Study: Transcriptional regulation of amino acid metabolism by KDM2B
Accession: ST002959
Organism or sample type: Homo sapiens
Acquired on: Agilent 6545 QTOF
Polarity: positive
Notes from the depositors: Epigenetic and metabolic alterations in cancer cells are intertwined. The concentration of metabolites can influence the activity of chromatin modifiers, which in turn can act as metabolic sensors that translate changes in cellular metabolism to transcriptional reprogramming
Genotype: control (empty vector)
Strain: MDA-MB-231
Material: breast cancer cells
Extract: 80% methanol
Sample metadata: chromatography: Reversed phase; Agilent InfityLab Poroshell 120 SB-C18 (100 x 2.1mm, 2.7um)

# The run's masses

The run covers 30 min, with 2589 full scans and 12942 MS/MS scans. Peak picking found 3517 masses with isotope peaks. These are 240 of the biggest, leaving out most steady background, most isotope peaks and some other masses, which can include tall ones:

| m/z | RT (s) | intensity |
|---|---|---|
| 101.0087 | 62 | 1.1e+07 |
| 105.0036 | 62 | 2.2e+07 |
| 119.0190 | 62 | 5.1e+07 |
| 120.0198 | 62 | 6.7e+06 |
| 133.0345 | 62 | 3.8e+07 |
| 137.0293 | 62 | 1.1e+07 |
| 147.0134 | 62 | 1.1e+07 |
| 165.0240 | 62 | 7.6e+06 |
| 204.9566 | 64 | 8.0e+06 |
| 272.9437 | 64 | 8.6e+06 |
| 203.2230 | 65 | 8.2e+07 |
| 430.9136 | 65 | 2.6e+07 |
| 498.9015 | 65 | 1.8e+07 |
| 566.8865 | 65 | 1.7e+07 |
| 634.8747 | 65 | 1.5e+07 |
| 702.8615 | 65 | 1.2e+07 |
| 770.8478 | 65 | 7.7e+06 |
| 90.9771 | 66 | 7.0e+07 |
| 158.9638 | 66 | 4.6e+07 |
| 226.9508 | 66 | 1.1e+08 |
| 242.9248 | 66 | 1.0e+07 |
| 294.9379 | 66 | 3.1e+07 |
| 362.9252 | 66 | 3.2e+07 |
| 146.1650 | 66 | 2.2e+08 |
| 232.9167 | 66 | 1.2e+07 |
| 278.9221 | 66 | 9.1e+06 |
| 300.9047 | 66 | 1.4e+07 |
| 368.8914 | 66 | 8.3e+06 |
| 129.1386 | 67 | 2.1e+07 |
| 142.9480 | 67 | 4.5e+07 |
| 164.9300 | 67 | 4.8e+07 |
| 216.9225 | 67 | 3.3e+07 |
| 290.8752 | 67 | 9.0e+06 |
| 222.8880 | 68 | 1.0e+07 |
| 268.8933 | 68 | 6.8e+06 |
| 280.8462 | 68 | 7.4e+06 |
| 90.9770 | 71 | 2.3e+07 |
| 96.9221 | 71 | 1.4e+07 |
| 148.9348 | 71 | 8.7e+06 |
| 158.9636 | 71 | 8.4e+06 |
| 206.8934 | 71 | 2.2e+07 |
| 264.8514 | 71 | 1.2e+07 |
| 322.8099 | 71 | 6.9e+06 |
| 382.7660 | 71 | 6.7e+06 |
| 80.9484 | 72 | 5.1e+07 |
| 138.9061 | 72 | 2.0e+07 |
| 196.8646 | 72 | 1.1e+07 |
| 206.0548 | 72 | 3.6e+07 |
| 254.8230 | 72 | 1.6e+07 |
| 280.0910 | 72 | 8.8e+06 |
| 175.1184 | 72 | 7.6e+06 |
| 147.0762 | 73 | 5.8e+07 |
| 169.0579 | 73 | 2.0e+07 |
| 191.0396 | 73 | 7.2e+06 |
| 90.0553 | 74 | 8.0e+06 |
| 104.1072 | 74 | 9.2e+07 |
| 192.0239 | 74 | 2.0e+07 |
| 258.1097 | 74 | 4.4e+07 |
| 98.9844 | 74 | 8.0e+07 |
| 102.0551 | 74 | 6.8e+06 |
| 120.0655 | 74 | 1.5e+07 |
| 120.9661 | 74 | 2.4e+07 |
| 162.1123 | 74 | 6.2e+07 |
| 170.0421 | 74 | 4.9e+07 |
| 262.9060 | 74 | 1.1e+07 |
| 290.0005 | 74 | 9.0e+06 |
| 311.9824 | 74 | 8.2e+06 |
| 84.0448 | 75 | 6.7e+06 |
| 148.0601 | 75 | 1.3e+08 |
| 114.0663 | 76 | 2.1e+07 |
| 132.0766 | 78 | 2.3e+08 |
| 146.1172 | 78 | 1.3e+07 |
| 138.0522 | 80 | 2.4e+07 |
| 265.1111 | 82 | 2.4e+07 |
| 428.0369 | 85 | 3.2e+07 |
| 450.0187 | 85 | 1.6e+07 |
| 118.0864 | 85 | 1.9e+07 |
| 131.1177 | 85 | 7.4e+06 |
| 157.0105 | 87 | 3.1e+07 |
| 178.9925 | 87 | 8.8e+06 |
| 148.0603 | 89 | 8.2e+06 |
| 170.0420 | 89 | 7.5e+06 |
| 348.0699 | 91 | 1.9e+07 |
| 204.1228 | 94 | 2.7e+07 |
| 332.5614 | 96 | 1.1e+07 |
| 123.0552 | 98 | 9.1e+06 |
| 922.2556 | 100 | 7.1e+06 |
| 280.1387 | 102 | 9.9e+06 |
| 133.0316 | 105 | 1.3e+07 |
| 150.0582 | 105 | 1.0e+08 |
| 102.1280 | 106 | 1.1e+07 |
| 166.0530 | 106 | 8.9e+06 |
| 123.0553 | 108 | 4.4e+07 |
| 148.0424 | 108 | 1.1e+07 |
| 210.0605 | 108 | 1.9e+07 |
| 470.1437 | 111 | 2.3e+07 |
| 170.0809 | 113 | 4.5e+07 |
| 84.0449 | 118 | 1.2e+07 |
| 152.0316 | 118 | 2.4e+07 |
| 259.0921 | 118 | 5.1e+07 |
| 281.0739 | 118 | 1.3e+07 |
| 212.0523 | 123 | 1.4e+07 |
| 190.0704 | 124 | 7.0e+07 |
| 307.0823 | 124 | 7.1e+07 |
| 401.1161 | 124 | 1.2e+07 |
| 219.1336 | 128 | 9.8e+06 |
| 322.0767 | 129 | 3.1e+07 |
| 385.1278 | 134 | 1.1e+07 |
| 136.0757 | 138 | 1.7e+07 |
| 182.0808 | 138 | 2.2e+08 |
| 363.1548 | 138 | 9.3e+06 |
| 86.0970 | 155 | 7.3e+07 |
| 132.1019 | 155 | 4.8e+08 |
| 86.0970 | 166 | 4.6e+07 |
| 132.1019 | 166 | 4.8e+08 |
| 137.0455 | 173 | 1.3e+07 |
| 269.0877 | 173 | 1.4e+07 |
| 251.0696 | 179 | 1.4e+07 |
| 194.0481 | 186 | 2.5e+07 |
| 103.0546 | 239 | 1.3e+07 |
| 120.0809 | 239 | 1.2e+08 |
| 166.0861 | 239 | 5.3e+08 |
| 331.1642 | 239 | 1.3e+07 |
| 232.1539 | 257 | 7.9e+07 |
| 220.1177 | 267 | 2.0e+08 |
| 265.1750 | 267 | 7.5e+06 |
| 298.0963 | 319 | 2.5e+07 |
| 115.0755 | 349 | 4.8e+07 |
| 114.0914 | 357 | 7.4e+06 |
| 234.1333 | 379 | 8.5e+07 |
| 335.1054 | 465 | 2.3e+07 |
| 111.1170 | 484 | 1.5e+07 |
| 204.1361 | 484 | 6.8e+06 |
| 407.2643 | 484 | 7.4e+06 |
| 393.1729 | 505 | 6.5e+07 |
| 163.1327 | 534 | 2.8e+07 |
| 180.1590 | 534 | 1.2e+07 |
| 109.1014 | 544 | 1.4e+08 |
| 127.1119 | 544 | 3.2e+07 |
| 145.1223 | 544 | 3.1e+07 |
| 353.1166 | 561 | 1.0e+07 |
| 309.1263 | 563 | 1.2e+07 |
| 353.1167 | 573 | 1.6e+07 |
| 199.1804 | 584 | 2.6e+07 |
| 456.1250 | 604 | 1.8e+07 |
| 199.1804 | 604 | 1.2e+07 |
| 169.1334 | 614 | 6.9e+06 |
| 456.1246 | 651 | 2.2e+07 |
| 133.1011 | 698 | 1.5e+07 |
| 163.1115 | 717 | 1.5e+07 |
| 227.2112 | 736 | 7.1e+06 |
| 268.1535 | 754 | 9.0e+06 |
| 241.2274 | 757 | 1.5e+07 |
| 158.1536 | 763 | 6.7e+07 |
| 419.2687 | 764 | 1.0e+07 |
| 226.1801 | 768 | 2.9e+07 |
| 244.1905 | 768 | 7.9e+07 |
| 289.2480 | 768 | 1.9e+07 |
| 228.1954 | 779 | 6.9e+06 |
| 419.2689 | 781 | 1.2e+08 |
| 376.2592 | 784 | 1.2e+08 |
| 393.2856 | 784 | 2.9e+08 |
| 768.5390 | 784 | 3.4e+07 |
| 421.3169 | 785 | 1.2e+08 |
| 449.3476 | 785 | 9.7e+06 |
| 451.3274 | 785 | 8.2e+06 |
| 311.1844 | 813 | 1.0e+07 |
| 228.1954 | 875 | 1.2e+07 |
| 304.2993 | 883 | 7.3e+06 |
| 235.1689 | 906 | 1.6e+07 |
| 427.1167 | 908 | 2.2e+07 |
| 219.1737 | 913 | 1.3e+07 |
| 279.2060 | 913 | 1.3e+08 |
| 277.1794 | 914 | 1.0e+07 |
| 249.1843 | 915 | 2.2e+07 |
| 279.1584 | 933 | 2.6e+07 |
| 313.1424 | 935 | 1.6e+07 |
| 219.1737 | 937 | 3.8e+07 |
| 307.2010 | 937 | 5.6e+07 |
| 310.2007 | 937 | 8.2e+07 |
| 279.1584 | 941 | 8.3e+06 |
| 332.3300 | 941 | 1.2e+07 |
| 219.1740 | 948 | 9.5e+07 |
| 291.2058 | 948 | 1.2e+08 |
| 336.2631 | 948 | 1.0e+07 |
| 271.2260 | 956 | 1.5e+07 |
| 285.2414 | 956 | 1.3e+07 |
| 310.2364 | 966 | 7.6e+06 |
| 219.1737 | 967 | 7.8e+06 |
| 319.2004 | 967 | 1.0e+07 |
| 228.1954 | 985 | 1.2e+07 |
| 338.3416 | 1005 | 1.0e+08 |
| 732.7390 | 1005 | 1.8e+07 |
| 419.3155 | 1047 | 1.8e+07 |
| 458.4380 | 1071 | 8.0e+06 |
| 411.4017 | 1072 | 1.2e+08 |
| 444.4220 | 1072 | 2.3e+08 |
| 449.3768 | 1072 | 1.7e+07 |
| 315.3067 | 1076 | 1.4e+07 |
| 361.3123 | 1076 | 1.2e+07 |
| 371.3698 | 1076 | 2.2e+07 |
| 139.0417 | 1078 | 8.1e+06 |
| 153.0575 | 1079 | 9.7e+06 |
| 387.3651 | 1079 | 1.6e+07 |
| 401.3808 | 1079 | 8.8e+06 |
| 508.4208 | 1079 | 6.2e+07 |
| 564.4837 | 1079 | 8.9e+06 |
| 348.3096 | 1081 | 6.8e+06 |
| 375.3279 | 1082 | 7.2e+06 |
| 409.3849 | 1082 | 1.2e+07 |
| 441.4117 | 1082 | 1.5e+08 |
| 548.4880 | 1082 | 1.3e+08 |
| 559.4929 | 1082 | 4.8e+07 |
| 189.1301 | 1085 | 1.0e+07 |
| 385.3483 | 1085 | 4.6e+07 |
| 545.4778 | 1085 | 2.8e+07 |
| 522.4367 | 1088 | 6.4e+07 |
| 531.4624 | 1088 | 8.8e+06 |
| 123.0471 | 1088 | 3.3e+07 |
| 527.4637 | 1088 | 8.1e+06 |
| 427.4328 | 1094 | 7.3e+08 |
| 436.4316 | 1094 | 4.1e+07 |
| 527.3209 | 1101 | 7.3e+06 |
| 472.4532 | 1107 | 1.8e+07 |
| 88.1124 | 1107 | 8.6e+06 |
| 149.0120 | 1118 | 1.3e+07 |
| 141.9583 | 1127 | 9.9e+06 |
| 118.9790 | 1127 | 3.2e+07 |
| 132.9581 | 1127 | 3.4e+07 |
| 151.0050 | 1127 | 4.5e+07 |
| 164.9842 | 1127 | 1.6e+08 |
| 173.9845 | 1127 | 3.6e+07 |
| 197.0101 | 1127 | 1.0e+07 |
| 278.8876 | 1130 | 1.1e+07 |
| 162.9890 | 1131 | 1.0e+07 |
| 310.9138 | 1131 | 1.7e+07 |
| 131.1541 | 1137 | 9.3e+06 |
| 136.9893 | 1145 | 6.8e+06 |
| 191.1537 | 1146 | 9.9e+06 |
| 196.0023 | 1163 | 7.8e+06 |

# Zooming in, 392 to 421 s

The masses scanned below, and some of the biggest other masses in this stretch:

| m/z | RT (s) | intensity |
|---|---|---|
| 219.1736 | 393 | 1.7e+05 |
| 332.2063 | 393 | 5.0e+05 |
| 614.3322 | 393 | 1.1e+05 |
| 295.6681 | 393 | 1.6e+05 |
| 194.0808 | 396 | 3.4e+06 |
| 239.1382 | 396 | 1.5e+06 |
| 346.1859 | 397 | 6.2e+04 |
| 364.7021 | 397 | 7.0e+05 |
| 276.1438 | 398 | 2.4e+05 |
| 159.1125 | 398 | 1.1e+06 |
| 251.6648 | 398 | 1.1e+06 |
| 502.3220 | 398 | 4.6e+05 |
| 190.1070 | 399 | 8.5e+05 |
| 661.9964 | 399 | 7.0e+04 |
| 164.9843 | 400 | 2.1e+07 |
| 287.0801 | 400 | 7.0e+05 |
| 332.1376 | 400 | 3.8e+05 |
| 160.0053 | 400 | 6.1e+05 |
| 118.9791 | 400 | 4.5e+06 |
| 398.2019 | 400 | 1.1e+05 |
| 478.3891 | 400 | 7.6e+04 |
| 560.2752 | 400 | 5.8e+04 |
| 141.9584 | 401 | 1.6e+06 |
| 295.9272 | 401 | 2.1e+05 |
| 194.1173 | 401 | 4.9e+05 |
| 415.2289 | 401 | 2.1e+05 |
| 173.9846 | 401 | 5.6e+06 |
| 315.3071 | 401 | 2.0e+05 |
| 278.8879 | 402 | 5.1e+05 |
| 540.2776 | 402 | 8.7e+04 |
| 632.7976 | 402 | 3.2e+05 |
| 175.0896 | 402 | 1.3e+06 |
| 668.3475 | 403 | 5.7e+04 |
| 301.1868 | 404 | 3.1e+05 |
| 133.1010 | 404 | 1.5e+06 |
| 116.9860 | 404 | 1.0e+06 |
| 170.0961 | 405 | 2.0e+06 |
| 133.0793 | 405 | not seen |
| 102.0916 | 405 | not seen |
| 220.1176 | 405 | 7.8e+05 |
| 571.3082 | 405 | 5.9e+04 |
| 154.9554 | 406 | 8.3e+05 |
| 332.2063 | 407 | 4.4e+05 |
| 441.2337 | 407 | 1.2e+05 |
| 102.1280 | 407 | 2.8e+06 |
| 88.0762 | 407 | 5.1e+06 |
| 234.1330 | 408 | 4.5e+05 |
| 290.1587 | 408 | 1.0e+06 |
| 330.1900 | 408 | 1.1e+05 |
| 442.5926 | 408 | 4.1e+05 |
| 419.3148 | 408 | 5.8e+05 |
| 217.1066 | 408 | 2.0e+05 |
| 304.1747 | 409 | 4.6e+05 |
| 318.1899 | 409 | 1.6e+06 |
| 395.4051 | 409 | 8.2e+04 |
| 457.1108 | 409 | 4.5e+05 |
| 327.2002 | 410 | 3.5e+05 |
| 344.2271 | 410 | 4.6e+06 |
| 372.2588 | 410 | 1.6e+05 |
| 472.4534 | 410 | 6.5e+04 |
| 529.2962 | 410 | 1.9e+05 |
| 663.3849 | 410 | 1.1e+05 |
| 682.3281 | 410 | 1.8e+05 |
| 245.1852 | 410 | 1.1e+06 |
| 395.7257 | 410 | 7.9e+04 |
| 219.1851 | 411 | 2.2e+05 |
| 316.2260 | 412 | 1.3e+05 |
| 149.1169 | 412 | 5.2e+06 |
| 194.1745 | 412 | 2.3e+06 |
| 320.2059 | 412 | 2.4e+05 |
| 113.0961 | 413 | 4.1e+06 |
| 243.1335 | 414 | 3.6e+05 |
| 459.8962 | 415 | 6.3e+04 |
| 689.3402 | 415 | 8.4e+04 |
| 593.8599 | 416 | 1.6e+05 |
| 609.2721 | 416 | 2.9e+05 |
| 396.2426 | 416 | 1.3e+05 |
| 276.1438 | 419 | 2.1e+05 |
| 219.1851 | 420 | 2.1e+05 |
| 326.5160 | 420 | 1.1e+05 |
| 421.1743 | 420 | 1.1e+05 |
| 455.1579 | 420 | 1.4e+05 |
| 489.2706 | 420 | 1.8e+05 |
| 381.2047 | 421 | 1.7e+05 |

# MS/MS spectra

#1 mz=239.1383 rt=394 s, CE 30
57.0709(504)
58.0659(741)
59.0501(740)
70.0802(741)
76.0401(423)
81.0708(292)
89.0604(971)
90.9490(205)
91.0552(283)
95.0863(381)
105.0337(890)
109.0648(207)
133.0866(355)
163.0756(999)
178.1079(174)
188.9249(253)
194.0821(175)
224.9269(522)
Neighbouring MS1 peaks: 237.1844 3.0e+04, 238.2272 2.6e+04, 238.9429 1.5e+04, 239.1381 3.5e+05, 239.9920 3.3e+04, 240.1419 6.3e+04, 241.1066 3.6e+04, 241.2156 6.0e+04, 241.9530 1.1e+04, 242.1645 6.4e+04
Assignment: Likely formula C12H15NO3 ([M+NH4]+, ion C12H19N2O3+). (p = 0.94).
Candidates for C12H15NO3 [M+NH4]+, with the chance of each: Carbofuran, CNC(=O)Oc1cccc2c1OC(C)(C)C2 (0.34) | other (0.66)
Assigned peaks: 57.0709 C4H9+ | 58.0659 C3H8N+ | 59.0501 C3H7O+ | 76.0401 C2H6NO2+ | 81.0708 C6H9+ | 91.0552 C7H7+ | 95.0863 C7H11+ | 105.0337 C7H5O+ | 109.0648 C7H9O+ | 163.0756 C10H11O2+ | 194.0821 C10H12NO3+

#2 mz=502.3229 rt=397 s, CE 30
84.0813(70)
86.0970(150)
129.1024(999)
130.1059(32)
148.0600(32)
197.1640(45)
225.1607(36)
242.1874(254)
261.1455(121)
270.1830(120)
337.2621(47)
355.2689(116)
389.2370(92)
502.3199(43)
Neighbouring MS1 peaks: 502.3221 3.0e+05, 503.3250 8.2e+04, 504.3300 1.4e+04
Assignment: Likely formula C23H43N5O7 ([M+H]+, ion C23H44N5O7+). (p = 0.99). Class: Polypeptides.
Assigned peaks: 84.0813 C5H10N+ | 86.0970 C5H12N+ | 129.1024 C6H13N2O+ | 242.1874 C12H24N3O2+ | 261.1455 C11H21N2O5+ | 270.1830 C13H24N3O3+ | 502.3199 C23H44N5O7+ precursor

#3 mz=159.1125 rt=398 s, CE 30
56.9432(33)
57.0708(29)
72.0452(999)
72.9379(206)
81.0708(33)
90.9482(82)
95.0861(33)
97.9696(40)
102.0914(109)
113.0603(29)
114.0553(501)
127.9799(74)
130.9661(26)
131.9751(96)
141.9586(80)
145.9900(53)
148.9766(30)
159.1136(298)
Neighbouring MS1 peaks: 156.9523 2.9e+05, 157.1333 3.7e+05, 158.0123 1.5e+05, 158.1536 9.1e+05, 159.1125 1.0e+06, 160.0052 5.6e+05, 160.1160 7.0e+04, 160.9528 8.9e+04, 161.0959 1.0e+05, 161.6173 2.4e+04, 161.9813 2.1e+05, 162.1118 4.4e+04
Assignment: [M+H]+ of C7H14N2O2; best candidate, uncertain: N,N-dimethylmorpholine-4-carboxamide, CN(C)C(=O)N1CCOCC1. (p = 0.54).
Candidates for C7H14N2O2 [M+H]+, with the chance of each: N,N-dimethylmorpholine-4-carboxamide, CN(C)C(=O)N1CCOCC1 (0.54) | other (0.46)
Assigned peaks: 72.0452 C3H6NO+ | 102.0914 C5H12NO+ | 114.0553 C5H8NO2+ | 159.1136 C7H15N2O2+ precursor

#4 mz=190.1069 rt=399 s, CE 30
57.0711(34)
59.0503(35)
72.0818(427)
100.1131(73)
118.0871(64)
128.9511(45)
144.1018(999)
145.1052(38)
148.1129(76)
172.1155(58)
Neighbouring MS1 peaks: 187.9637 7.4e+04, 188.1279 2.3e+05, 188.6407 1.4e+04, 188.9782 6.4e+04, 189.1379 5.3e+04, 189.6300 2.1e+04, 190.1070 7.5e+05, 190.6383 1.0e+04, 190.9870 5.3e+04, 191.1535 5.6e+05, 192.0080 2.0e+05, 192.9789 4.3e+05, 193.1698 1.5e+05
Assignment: Ion formula C8H16NO4+; adduct and structure open. (p = 1.00). Class: Carboxylic acids and derivatives.
Assigned peaks: 72.0818 C4H10N+ | 100.1131 C6H14N+ | 118.0871 C5H12NO2+ | 144.1018 C7H14NO2+

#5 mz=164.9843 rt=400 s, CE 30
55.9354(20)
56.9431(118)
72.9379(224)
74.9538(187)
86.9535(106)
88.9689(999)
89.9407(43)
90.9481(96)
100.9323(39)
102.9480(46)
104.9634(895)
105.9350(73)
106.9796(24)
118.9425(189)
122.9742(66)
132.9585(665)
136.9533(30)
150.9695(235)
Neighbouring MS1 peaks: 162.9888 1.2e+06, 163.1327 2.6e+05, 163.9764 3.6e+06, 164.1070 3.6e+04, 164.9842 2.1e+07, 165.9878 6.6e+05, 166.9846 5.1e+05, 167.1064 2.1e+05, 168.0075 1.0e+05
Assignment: Reads as inorganic or metal-containing ion. (p = 0.80)

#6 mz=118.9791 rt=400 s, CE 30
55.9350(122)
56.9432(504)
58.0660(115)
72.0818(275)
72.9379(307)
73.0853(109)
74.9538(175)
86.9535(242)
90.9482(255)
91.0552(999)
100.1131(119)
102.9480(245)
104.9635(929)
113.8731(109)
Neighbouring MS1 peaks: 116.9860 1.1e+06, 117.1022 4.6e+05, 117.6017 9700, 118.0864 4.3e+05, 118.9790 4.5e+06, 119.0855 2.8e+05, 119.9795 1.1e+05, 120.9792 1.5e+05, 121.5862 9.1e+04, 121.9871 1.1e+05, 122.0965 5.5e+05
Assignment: Reads as inorganic or metal-containing ion. (p = 0.80)

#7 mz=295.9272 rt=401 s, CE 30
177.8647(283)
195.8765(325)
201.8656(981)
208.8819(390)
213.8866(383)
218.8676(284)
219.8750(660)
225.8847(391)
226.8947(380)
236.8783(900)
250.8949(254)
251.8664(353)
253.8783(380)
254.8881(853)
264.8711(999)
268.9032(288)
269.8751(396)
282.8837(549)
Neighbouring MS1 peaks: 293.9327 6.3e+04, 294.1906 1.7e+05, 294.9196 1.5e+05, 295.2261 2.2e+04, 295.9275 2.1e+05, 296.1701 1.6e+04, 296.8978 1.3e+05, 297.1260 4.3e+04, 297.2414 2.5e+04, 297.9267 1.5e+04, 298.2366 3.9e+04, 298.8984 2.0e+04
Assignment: Reads as inorganic or metal-containing ion. (p = 0.80)

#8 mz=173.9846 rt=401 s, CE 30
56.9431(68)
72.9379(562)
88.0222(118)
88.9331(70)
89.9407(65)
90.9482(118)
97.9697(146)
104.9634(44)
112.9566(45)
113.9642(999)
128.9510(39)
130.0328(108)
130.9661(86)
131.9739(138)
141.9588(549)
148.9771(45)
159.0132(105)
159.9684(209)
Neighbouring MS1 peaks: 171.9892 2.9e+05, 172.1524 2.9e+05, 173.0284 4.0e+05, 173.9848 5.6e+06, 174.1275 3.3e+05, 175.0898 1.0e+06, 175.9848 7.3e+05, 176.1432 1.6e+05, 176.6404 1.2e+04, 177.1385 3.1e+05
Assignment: Reads as inorganic or metal-containing ion. (p = 0.80)

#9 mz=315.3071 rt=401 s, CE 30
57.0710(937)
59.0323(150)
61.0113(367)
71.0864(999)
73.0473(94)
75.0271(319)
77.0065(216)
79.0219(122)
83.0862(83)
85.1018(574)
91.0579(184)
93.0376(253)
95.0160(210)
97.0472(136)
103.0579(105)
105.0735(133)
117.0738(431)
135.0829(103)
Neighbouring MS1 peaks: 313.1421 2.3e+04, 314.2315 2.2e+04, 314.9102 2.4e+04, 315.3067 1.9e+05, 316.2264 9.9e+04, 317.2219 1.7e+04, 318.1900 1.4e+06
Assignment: Small ions: 85.1018 C6H13+, 83.0862 C6H11+.

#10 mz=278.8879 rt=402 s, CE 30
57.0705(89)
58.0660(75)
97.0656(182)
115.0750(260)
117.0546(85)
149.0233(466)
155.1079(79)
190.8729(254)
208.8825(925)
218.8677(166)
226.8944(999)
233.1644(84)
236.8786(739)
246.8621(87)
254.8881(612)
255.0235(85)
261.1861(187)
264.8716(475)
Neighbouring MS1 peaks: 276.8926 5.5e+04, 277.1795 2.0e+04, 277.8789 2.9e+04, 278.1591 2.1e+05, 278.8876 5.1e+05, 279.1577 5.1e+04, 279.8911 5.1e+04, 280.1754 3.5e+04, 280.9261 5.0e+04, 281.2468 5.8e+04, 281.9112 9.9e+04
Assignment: Reads as inorganic or metal-containing ion. (p = 0.80)

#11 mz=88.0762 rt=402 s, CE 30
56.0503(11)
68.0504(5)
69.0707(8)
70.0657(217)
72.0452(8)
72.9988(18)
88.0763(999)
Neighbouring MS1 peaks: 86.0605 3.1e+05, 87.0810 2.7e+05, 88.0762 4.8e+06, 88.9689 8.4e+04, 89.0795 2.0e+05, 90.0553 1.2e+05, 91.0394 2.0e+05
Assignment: Ion formula C4H10NO+; adduct and structure open. (p = 0.92).
Candidates, with the chance of each: Diethanolamine, OCCNCCO as [M+H-H2O]+ (0.28) | 1,2-dimethylaziridin-2-ol, CN1CC1(C)O as [M+H]+ (0.05) | 2-(1-Aziridinyl)ethanol, OCCN1CC1 as [M+H]+ (0.04) | other (0.63)
Assigned peaks: 56.0503 C3H6N+ | 70.0657 C4H8N+ | 88.0763 C4H10NO+ precursor

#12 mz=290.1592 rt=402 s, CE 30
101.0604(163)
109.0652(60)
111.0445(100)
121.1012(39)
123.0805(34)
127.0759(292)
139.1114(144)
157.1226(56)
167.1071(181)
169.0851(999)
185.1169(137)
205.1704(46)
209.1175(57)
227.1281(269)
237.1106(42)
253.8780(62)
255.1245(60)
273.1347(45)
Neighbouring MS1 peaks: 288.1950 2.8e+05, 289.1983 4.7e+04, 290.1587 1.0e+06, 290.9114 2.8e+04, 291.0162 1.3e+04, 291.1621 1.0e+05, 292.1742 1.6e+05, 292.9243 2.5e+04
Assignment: Likely formula C13H20O6 ([M+NH4]+, ion C13H24NO6+). (p = 0.92).
Candidates for C13H20O6 [M+NH4]+, with the chance of each: 6,8-dioxotridecanedioic acid, O=C(O)CCCCC(=O)CC(=O)CCCCC(=O)O (0.05) | CCC1CC(=O)OC(C)CC(=O)OC(C)CC(=O)O1 (0.03) | CC(C)(CC(=O)CC(=O)CC(C)(C)C(=O)O)C(=O)O (in silico) (0.03) | other (0.89)
Assigned peaks: 101.0604 C5H9O2+ | 109.0652 C7H9O+ | 111.0445 C6H7O2+ | 127.0759 C7H11O2+ | 139.1114 C9H15O+ | 157.1226 C9H17O2+ | 167.1071 C10H15O2+ | 209.1175 C12H17O3+ | 227.1281 C12H19O4+ | 255.1245 C13H19O5+ | 273.1347 C13H21O6+

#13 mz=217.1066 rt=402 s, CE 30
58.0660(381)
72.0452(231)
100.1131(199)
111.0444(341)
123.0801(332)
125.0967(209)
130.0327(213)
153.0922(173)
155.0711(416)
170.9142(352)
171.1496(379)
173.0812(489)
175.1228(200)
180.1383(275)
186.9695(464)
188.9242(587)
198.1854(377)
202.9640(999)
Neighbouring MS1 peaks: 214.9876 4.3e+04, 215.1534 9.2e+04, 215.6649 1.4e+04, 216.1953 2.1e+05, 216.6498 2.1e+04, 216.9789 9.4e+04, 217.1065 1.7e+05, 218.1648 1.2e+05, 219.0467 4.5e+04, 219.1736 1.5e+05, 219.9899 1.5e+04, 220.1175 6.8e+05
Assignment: Tentative composition C10H17O5+. Much of the strong signal is not assigned to this ion.

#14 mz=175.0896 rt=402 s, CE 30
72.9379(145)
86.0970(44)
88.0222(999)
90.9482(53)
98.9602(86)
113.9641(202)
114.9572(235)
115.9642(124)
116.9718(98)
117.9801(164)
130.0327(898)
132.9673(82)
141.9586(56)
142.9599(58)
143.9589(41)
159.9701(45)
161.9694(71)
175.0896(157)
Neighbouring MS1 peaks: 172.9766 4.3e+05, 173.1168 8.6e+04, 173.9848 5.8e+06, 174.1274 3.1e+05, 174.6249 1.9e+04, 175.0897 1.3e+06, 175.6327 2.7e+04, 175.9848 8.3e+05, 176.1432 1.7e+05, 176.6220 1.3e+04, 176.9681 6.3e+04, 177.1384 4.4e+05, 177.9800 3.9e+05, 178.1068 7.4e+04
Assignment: [M+H]+ of C7H14N2OS; best candidate, uncertain: N,N-dimethylmorpholine-4-carbothioamide, CN(C)C(=S)N1CCOCC1. (p = 0.54).
Candidates for C7H14N2OS [M+H]+, with the chance of each: N,N-dimethylmorpholine-4-carbothioamide, CN(C)C(=S)N1CCOCC1 (0.54) | other (0.46)
Assigned peaks: 86.0970 C5H12N+ | 88.0222 C3H6NS+ | 130.0327 C5H8NOS+ | 175.0896 C7H15N2OS+ precursor

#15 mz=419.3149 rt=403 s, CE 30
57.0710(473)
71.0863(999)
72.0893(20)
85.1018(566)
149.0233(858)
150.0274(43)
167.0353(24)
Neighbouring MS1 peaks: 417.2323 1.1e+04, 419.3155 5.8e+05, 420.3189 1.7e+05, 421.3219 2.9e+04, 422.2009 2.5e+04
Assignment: Small ions: 85.1018 C6H13+, 71.0863 C5H11+.

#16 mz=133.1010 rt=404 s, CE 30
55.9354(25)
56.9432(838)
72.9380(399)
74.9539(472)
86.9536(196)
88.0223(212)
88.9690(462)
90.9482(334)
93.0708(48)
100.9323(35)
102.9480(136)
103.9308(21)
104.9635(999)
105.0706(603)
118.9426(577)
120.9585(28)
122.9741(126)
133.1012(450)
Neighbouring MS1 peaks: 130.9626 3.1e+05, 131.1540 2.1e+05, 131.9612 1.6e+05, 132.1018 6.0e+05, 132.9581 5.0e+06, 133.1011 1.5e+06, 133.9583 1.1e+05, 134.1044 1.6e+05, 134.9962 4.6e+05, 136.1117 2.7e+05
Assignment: Reads as inorganic or metal-containing ion. (p = 0.80) The spectrum may be mixed.

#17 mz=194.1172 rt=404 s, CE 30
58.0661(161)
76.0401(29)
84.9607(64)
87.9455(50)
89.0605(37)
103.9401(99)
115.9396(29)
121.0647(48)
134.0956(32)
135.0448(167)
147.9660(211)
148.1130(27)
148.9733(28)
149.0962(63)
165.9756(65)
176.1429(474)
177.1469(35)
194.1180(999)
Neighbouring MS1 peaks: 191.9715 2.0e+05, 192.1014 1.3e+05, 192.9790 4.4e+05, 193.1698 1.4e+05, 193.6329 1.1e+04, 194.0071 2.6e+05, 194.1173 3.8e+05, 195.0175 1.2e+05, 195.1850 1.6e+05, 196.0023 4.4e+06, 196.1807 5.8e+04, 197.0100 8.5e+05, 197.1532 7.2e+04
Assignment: Ion formula C11H16NO2+; adduct and structure open. A better scan would help confirm this.

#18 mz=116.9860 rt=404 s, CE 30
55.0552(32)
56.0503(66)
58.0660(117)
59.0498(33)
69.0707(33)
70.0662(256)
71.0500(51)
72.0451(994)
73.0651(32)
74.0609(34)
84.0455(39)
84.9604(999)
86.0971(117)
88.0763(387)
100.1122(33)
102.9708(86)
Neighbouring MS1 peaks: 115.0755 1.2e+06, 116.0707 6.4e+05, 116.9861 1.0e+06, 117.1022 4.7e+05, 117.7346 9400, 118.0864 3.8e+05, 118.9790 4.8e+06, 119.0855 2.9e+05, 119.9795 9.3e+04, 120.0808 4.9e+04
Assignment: Mass differences fit CH4O to 84.9604.

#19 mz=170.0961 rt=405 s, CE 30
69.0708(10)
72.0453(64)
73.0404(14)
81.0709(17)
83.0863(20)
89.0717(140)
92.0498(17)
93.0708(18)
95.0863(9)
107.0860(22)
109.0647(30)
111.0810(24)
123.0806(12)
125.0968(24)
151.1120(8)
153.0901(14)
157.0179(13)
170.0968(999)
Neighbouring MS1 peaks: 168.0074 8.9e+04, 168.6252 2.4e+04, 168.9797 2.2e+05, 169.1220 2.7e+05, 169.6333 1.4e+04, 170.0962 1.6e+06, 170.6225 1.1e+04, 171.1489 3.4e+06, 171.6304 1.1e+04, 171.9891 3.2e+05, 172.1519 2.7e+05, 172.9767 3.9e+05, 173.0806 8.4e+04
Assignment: Ion formula C12H12N+; adduct and structure open.

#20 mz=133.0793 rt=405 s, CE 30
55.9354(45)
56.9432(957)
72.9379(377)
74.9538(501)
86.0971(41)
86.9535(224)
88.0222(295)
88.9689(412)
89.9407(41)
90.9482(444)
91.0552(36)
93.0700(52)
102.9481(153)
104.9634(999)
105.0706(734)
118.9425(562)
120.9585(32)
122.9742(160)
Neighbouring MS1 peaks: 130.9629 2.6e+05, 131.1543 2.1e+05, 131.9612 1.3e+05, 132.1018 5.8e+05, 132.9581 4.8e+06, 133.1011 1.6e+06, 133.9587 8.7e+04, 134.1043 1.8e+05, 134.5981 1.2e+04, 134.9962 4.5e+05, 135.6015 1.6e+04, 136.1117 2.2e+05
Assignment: Tentative composition C5H13N2S+. Much of the strong signal is not assigned to this ion.

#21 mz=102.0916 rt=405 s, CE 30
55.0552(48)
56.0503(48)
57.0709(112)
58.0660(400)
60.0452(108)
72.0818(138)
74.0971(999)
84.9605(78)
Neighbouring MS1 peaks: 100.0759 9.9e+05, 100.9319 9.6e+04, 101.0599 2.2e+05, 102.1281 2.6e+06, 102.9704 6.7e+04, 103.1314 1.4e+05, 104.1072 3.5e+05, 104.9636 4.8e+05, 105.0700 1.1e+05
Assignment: Tentative composition C5H12NO+. (p = 0.84).
Assigned peaks: 55.0552 C4H7+ | 56.0503 C3H6N+ | 57.0709 C4H9+ | 58.0660 C3H8N+ | 60.0452 C2H6NO+ | 72.0818 C4H10N+ | 74.0971 C4H12N+

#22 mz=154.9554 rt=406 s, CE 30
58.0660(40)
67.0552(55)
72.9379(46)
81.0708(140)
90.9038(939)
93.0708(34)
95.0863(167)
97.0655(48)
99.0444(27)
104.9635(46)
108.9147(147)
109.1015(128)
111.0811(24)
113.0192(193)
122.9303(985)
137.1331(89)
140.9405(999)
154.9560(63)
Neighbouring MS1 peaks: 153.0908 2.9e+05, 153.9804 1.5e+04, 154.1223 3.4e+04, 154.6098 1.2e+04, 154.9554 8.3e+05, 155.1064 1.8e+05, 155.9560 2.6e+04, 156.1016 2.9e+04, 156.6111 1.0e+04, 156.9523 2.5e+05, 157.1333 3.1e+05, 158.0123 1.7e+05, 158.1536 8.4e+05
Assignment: Mass differences fit CH4O to 122.9303, C2H6O to 108.9147.

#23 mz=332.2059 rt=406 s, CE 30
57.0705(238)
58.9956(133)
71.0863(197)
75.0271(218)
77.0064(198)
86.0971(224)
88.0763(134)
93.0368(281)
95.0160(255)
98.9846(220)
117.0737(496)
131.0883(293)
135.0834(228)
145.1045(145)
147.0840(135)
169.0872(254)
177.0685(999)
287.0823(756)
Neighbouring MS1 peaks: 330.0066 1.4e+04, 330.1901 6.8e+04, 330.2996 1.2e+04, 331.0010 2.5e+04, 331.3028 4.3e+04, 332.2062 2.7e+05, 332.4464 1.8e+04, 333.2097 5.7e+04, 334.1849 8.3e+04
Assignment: Tentative composition C16H30NO6+. The call may need more than this one scan. Much of the strong signal is not assigned to this ion.

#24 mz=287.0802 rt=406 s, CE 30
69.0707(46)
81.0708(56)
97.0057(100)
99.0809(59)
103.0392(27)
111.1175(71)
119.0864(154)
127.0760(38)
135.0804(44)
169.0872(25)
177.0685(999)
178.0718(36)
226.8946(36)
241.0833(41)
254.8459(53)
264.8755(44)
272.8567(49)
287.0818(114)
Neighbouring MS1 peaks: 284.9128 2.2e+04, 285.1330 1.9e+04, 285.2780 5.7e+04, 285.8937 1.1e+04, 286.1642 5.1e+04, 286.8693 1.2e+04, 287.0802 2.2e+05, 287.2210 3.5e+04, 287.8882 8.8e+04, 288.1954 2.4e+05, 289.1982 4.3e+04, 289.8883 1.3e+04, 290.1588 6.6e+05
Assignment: Likely formula C9H20O6P2 ([M+H]+, ion C9H21O6P2+). (p = 0.75).
Candidates for C9H20O6P2 [M+H]+, with the chance of each: CCC1(COP(C)(=O)OC)COP(C)(=O)OC1 (0.38) | CCC1(COP(C)(=O)CO)COP(C)(=O)OC1 (0.09) | COP1(=O)OC(C)(P(=O)(OC)OC)CC1(C)C (0.08) | other (0.45)
Assigned peaks: 69.0707 C5H9+ | 81.0708 C6H9+ | 97.0057 CH6O3P+ | 99.0809 C6H11O+ | 111.1175 C8H15+ | 119.0864 C9H11+ | 135.0804 C9H11O+ | 177.0685 C7H14O3P+ | 287.0818 C9H21O6P2+ precursor

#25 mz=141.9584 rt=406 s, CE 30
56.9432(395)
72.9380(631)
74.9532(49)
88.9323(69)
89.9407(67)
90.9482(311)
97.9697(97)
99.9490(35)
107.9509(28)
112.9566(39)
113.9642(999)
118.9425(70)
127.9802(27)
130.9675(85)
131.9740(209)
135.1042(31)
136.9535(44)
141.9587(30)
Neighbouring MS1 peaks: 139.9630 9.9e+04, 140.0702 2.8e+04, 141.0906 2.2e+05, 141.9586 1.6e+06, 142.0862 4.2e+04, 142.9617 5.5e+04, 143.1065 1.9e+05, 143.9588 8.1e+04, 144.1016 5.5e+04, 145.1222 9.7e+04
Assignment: Reads as inorganic or metal-containing ion. (p = 0.80)

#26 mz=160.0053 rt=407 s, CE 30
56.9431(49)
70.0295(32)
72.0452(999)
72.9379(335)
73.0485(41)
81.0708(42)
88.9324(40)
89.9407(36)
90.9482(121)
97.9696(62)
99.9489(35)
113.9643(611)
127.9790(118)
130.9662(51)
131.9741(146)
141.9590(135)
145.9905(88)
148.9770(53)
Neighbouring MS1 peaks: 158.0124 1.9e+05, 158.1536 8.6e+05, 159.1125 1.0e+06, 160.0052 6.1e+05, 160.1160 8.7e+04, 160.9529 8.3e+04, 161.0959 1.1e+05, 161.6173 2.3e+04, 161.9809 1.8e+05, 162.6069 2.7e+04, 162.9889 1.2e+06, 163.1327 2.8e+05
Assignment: Reads as inorganic or metal-containing ion. (p = 0.80)

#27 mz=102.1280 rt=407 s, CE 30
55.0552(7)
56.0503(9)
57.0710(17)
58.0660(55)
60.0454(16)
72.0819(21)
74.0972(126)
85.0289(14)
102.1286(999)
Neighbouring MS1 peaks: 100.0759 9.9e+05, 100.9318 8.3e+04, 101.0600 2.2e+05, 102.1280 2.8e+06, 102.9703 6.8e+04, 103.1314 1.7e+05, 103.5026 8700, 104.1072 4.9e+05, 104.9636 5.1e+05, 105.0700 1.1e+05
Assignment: [M+H]+ of C6H15N; best candidate, uncertain: Triethylamine, CCN(CC)CC. (p = 0.55). Class: Organonitrogen compounds.
Candidates for C6H15N [M+H]+, with the chance of each: Triethylamine, CCN(CC)CC (0.55) | other (0.45)
Assigned peaks: 55.0552 C4H7+ | 57.0710 C4H9+ | 58.0660 C3H8N+ | 72.0819 C4H10N+ | 74.0972 C4H12N+ | 102.1286 C6H16N+ precursor

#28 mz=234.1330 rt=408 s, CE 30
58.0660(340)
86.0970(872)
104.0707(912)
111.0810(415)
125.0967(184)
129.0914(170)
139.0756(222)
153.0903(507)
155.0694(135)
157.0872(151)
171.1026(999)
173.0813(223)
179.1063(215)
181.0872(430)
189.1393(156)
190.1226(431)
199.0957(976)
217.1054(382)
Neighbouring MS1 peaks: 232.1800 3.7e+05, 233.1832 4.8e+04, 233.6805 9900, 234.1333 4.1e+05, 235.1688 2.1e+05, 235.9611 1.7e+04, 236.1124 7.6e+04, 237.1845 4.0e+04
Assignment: Ion formula C10H20NO5+; adduct and structure open. (p = 1.00).
Assigned peaks: 111.0810 C7H11O+ | 125.0967 C8H13O+ | 129.0914 C7H13O2+ | 139.0756 C8H11O2+ | 157.0872 C8H13O3+ | 171.1026 C9H15O3+ | 173.0813 C8H13O4+ | 181.0872 C10H13O3+

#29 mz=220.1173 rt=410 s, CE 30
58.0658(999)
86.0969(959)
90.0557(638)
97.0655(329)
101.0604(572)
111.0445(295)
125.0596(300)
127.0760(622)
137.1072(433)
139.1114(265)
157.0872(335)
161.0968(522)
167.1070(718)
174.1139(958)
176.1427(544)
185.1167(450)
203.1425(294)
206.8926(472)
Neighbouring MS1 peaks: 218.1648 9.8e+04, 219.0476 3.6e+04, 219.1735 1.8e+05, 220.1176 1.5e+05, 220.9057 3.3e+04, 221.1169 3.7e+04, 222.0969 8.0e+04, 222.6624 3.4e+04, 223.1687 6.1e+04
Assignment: Ion formula C9H18NO5+; adduct and structure open. (p = 0.99). Class: Carboxylic acids and derivatives.
Assigned peaks: 58.0658 C3H8N+ | 86.0969 C5H12N+ | 90.0557 C3H8NO2+ | 97.0655 C6H9O+ | 101.0604 C5H9O2+ | 111.0445 C6H7O2+ | 125.0596 C7H9O2+ | 127.0760 C7H11O2+ | 157.0872 C8H13O3+ | 174.1139 C8H16NO3+

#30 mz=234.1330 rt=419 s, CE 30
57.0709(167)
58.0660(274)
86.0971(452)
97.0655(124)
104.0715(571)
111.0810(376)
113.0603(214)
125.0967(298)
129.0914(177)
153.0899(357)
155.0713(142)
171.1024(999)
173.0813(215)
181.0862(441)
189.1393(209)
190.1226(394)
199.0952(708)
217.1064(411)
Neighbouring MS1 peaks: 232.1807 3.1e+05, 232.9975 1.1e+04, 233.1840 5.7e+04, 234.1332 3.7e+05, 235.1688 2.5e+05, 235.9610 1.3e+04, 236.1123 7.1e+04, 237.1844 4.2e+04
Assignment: Ion formula C10H20NO5+; adduct and structure open. (p = 1.00).
Assigned peaks: 57.0709 C4H9+ | 97.0655 C6H9O+ | 111.0810 C7H11O+ | 113.0603 C6H9O2+ | 125.0967 C8H13O+ | 129.0914 C7H13O2+ | 155.0713 C8H11O3+ | 171.1024 C9H15O3+ | 173.0813 C8H13O4+ | 181.0862 C10H13O3+

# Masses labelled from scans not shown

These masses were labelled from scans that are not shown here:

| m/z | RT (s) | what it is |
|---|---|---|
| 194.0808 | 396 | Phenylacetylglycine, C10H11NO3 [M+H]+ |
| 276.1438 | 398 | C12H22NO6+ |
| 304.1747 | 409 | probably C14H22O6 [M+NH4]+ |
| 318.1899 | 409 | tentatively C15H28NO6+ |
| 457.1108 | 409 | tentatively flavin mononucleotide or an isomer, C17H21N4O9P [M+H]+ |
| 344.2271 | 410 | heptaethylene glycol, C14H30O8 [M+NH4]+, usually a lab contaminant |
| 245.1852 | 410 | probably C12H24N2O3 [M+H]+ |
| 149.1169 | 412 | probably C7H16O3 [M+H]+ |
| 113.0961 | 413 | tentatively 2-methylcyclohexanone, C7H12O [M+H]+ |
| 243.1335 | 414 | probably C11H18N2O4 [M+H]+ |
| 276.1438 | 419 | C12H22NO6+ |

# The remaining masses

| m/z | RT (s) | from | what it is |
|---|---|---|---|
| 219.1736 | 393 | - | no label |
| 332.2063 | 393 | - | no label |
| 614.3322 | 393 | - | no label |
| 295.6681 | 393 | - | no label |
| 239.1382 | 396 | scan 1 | probably C12H15NO3 [M+NH4]+ |
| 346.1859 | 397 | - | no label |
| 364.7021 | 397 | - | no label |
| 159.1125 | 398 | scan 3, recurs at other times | tentatively N,N-dimethylmorpholine-4-carboxamide, C7H14N2O2 [M+H]+ (perhaps background, or a peak's tail) |
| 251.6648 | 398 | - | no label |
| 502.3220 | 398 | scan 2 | probably C23H43N5O7 [M+H]+ |
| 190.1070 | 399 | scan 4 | C8H16NO4+ |
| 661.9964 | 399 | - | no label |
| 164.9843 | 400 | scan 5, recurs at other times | probably an inorganic or metal-containing ion (perhaps background, or a peak's tail) |
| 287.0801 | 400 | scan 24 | probably C9H20O6P2 [M+H]+ |
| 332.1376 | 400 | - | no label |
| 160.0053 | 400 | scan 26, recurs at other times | probably an inorganic or metal-containing ion (perhaps background, or a peak's tail) |
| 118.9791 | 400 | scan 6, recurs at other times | probably an inorganic or metal-containing ion (perhaps background, or a peak's tail) |
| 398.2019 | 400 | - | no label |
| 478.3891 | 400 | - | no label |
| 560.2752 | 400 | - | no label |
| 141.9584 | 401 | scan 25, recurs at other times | probably an inorganic or metal-containing ion (perhaps background, or a peak's tail) |
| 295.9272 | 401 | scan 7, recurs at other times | probably an inorganic or metal-containing ion (perhaps background, or a peak's tail) |
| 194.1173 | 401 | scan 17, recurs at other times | probably C11H16NO2+ (perhaps background, or a peak's tail) |
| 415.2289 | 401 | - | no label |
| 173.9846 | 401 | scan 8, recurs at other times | probably an inorganic or metal-containing ion (perhaps background, or a peak's tail) |
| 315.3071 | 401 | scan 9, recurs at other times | no label (perhaps background, or a peak's tail) |
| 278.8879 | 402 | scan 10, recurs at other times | probably an inorganic or metal-containing ion (perhaps background, or a peak's tail) |
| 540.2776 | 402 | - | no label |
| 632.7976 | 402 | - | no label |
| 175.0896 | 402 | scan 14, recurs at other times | tentatively N,N-dimethylmorpholine-4-carbothioamide, C7H14N2OS [M+H]+ (perhaps background, or a peak's tail) |
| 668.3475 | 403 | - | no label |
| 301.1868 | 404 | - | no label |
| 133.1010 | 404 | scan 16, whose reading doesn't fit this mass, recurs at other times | no label (perhaps background, or a peak's tail) |
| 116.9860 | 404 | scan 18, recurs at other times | no label (perhaps background, or a peak's tail) |
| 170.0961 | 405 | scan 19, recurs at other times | probably C12H12N+ (perhaps background, or a peak's tail) |
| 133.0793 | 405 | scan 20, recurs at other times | tentatively C5H13N2S+ (the spectrum may be mixed) (not in the survey scan, so doubtful) (perhaps background, or a peak's tail) |
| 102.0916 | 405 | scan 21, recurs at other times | tentatively C5H12NO+ (not in the survey scan, so doubtful) (perhaps background, or a peak's tail) |
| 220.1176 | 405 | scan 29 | C9H18NO5+ |
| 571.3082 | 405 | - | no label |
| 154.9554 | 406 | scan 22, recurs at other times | no label (perhaps background, or a peak's tail) |
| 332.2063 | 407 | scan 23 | tentatively C16H30NO6+ (the spectrum may be mixed) |
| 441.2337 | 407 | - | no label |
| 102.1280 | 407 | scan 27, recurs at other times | tentatively Triethylamine, C6H15N [M+H]+, usually a lab contaminant (perhaps background, or a peak's tail) |
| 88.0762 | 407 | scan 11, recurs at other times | C4H10NO+ (perhaps background, or a peak's tail) |
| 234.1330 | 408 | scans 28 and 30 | C10H20NO5+ |
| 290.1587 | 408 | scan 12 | probably C13H20O6 [M+NH4]+ |
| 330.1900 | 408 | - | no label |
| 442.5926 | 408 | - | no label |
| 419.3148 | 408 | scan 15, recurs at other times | no label (perhaps background, or a peak's tail) |
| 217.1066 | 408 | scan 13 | tentatively C10H17O5+ (the spectrum may be mixed) |
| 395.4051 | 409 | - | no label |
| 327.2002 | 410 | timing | probably [M+H]+ of the molecule that gives 344.2271 (heptaethylene glycol), usually a lab contaminant |
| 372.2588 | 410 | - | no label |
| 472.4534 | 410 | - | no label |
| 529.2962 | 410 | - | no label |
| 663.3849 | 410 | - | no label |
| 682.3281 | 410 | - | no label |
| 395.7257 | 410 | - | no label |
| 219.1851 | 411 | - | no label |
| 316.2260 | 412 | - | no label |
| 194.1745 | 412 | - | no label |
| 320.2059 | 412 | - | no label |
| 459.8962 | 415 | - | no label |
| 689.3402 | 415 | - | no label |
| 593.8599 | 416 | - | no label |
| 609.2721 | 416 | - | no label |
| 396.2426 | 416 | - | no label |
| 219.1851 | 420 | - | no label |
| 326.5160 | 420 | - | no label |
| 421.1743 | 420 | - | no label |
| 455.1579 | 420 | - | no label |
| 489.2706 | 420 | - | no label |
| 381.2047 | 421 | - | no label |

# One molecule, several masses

- At 410 s, 2 masses probably come from one molecule, heptaethylene glycol (C14H30O8), usually a lab contaminant: 344.2271 [M+NH4]+ and 327.2002 [M+H]+.